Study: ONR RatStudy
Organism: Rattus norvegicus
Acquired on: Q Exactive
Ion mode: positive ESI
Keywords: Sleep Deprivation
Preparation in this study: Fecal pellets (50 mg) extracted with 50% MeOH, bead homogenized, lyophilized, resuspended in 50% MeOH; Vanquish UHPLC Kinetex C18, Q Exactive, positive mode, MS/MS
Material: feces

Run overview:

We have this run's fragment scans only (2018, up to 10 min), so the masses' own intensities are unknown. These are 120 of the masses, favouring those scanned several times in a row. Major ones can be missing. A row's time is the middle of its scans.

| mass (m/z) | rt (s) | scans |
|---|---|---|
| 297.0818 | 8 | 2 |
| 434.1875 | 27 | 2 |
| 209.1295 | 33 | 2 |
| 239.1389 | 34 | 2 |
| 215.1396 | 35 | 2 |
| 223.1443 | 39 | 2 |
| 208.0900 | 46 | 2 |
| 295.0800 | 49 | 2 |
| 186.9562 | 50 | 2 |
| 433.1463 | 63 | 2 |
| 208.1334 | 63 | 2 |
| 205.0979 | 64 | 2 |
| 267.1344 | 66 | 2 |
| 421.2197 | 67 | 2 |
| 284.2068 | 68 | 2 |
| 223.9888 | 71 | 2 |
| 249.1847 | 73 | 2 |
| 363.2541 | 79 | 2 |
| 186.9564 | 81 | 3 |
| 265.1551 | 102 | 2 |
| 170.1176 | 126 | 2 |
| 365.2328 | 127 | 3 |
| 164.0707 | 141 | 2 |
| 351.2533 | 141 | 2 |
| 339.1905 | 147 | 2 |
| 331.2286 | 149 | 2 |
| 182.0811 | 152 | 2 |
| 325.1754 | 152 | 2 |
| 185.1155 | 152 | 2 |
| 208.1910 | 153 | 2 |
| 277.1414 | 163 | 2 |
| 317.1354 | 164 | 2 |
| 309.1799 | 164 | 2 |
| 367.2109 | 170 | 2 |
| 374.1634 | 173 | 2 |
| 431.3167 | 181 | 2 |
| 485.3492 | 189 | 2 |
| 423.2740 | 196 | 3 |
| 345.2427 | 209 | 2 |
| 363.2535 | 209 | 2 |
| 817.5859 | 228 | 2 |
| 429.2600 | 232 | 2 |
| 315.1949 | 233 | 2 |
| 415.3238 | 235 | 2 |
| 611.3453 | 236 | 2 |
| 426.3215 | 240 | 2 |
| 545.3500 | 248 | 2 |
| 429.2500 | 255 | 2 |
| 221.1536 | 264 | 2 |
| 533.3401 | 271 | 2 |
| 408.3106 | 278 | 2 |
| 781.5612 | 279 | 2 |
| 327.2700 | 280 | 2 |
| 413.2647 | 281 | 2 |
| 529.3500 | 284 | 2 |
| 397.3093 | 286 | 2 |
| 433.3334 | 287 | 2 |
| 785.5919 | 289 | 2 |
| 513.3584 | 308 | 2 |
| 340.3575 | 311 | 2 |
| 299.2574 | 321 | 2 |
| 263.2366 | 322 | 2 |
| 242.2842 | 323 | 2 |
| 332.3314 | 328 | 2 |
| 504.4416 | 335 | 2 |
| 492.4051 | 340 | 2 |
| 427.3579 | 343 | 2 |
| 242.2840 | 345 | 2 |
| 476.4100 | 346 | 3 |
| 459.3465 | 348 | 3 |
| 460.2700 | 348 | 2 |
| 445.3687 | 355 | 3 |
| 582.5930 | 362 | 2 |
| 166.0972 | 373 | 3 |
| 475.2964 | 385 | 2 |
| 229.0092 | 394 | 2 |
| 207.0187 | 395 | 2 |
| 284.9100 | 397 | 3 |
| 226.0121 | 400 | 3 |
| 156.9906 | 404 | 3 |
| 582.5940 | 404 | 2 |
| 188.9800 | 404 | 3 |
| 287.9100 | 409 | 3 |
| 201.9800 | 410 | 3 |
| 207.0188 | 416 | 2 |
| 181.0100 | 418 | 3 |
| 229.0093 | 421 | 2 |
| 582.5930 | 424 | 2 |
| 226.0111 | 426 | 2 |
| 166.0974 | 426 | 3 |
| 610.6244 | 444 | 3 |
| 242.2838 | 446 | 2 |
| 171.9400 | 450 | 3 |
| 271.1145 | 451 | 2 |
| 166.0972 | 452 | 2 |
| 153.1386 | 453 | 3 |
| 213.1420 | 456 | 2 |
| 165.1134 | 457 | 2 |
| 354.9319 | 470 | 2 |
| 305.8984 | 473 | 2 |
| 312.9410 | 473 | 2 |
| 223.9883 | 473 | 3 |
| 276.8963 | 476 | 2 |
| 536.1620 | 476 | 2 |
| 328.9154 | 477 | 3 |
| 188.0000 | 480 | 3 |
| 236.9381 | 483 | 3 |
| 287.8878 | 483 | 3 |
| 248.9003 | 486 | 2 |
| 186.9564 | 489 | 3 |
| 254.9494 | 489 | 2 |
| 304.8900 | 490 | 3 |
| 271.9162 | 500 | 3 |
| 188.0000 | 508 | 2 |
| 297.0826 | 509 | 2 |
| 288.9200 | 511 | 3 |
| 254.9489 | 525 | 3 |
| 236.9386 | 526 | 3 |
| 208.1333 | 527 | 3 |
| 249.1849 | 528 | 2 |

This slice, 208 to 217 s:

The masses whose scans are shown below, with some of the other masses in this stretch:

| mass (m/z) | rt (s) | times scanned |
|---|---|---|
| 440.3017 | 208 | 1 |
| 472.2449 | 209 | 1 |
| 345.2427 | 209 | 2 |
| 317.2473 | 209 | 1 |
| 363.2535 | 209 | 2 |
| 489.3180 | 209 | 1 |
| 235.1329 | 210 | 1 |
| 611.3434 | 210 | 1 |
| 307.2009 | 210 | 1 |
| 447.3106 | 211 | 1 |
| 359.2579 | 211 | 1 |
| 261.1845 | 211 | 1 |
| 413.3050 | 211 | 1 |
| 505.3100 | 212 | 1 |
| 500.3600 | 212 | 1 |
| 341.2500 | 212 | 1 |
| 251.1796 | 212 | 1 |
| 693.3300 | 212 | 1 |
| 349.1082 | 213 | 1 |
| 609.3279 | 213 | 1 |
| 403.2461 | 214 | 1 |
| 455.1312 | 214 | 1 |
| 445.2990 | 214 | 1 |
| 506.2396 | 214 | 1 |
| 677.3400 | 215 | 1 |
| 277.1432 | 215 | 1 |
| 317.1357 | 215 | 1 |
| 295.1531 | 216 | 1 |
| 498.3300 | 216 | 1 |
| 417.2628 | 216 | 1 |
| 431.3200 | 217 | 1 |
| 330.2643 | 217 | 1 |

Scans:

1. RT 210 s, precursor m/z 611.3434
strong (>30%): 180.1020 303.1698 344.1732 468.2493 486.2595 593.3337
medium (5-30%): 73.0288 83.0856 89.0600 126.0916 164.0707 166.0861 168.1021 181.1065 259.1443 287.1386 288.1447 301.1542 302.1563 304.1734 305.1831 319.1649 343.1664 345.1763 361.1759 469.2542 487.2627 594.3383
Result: Neutral losses: H2O to 593.3337. C33H47N4O7+; most likely C33H46N4O7 as [M+H]+. No structure assigned. Likely class: Tetrapyrroles and derivatives.

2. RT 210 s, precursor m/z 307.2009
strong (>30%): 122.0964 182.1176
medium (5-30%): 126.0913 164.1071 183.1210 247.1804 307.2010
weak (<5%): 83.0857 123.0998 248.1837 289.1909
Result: Tentative composition C17H27N2O3+.

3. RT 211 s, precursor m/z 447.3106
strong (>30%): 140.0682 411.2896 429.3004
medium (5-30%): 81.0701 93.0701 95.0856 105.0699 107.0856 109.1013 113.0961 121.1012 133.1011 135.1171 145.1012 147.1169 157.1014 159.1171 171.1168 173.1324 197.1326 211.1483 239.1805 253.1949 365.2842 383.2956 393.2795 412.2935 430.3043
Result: Neutral losses: H2O to 429.3004, 2 H2O to 411.2896, CH2O2 + H2O to 383.2956. The ion is C27H43O5+.

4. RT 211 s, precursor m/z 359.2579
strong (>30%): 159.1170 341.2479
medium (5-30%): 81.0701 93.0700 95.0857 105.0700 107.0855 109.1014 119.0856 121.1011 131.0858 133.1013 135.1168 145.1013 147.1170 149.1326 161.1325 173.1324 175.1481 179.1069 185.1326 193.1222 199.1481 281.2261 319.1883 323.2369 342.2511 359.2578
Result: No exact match. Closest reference: Muricholic acid, CC(CCC(=O)O)C1CCC2C3C(O)C(O)C4CC(O)CCC4(C)C3CCC12C ([M+H-2H2O]+ 373.2737), shifted by -14.0157 (-CH2). That gives C23H35O3+. The link is tentative.

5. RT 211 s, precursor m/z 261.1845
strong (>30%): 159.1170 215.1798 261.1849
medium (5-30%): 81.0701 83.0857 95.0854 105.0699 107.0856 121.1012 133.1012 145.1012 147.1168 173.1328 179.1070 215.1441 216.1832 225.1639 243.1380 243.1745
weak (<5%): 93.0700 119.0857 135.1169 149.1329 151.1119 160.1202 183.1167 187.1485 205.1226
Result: C17H25O2+; most likely C17H24O2 as [M+H]+. No structure assigned.

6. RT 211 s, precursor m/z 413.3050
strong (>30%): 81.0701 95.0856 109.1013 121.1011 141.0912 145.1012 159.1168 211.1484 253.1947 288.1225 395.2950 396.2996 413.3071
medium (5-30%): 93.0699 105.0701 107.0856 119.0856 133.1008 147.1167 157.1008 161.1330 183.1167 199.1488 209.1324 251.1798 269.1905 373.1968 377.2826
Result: The ion is C27H41O3+. Likely class: Steroids and steroid derivatives.

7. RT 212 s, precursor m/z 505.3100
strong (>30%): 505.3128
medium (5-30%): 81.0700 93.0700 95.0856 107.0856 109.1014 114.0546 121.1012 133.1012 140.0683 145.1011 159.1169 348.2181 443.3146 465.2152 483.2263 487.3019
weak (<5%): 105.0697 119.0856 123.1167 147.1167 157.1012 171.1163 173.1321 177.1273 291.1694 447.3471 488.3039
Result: Neutral losses: H2O to 487.3019. Tentative composition C27H46NaO7+. This scan alone may not settle the call.

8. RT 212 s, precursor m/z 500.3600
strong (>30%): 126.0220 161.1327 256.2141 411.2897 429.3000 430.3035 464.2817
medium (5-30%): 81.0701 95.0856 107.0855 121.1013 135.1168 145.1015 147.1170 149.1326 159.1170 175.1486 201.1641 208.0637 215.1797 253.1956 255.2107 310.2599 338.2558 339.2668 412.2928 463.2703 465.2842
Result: Tentative composition C27H50NO7+.

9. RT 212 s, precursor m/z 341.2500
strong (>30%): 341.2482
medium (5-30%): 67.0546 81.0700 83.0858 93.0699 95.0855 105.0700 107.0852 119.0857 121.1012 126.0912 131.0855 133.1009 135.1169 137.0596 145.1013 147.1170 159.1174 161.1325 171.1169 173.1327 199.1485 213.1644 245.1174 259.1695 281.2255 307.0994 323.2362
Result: The ion is C23H33O2+.

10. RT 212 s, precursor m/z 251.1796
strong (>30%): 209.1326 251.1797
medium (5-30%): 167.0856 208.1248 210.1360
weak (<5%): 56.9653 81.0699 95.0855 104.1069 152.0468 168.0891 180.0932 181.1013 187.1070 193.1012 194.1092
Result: The ion is C19H23+.

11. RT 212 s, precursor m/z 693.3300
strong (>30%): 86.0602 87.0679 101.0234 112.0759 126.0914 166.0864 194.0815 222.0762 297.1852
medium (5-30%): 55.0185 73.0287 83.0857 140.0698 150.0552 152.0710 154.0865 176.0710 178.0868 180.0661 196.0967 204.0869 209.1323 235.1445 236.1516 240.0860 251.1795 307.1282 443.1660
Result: By mass alone: 101.0234 C4H5O3+, 86.0602 C4H8NO+, 83.0857 C6H11+, 73.0287 C3H5O2+, 55.0185 C3H3O+. No confident formula. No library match.

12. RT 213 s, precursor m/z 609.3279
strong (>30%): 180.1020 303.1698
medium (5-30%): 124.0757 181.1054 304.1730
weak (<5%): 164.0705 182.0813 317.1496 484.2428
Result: Tentative composition C33H45N4O7+. Likely class: Tetrapyrroles and derivatives.

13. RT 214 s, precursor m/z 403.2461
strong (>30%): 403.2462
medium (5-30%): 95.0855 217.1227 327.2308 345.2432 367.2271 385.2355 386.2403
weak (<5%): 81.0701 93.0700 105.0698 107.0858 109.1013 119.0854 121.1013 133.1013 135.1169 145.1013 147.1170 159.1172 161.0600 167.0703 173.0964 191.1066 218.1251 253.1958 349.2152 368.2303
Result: Neutral losses: H2O to 385.2355, 2 H2O to 367.2271, 3 H2O to 349.2152. Tentative composition C24H35O5+.
Candidates for C24H34O5 [M+H]+, with the chance of each: CC12CCC(O)CC1CCC1C2C(O)CC2(C)C(c3ccc(=O)oc3)CC(O)C12, p=14%; Bufogenin B, CC12CCC(O)CC1CCC1C2CCC2(C)C(c3ccc(=O)oc3)C(O)CC12O, p=3%; Telocinobufagin, CC12CCC(O)CC1(O)CCC1C2CCC2(C)C(c3ccc(=O)oc3)CCC12O, p=3%; other, p=80%

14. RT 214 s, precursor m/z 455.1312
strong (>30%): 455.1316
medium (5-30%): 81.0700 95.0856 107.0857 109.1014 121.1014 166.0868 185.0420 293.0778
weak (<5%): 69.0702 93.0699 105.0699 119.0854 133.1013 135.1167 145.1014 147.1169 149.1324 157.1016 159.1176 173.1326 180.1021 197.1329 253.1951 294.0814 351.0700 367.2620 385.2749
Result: Neutral losses: C6H10O5 to 293.0778. Tentative composition C22H24NaO9+.

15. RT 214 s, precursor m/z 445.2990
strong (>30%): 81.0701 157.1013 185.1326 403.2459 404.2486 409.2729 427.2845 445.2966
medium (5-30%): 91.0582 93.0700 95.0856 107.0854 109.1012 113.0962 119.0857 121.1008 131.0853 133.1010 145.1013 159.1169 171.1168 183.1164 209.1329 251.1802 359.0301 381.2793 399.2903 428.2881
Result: By mass alone: 159.1169 C12H15+, 157.1013 C12H13+, 107.0854 C8H11+, 95.0856 C7H11+, 81.0701 C6H9+. No confident formula. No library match.

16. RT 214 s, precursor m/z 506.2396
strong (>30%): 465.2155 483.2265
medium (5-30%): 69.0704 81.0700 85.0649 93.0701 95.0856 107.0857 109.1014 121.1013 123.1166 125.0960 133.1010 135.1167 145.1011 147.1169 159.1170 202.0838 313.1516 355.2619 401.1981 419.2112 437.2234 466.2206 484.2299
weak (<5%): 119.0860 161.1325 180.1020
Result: By mass alone: 159.1170 C12H15+, 121.1013 C9H13+, 109.1014 C8H13+, 107.0857 C8H11+, 81.0700 C6H9+. No confident formula. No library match.

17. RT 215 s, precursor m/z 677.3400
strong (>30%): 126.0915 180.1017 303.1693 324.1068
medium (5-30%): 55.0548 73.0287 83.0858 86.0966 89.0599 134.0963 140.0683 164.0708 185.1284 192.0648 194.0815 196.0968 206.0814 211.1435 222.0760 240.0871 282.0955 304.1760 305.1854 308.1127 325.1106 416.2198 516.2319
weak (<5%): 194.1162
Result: By mass alone: 134.0963 C9H12N+, 89.0599 C4H9O2+, 83.0858 C6H11+, 73.0287 C3H5O2+, 55.0548 C4H7+. No confident formula. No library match.

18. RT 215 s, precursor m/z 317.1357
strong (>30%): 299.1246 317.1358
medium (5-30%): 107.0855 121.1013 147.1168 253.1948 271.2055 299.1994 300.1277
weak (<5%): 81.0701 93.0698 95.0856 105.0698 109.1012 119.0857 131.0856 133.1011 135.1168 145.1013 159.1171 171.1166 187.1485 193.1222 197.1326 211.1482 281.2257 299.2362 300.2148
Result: Neutral losses: H2O to 299.1246. C16H22NaO5+; most likely C16H22O5 as [M+Na]+. No structure assigned.

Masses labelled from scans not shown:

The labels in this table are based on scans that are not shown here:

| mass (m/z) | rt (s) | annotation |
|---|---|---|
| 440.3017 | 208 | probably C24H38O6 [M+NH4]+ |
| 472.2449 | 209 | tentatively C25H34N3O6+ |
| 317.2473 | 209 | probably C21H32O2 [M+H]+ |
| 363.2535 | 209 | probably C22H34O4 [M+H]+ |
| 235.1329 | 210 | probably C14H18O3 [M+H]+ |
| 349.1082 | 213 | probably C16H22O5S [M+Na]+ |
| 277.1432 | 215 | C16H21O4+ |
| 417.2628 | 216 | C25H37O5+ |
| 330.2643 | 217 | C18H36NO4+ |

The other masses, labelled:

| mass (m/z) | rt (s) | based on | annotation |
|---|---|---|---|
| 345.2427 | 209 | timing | probably [M+H-H2O]+ of the molecule that gives 363.2535 (C22H34O4) |
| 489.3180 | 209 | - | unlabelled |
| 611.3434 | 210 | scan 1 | probably C33H46N4O7 [M+H]+ |
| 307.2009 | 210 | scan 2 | tentatively C17H27N2O3+ |
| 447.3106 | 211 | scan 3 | C27H43O5+ |
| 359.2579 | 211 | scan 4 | C23H35O3+ |
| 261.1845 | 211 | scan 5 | probably C17H24O2 [M+H]+ |
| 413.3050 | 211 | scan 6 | C27H41O3+ |
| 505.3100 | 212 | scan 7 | tentatively C27H46NaO7+ |
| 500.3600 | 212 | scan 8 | tentatively C27H50NO7+ |
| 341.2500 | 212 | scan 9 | C23H33O2+ |
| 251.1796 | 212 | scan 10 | C19H23+ |
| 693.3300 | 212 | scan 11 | unlabelled |
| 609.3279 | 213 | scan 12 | tentatively C33H45N4O7+ |
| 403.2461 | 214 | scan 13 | tentatively C24H35O5+ |
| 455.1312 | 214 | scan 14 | tentatively C22H24NaO9+ |
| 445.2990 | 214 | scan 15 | unlabelled |
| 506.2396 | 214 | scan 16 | unlabelled |
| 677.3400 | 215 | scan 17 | unlabelled |
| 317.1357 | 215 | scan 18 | probably C16H22O5 [M+Na]+ |
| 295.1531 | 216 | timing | probably [M+H]+ of the molecule that gives 317.1357 (C16H22O5) |
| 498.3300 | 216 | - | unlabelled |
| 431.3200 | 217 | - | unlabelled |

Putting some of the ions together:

- At 209 s, 2 masses probably come from one molecule, C22H34O4: 363.2535 [M+H]+ and 345.2427 [M+H-H2O]+.
- At 215 s, 2 masses probably come from one molecule, C16H22O5: 317.1357 [M+Na]+ and 295.1531 [M+H]+.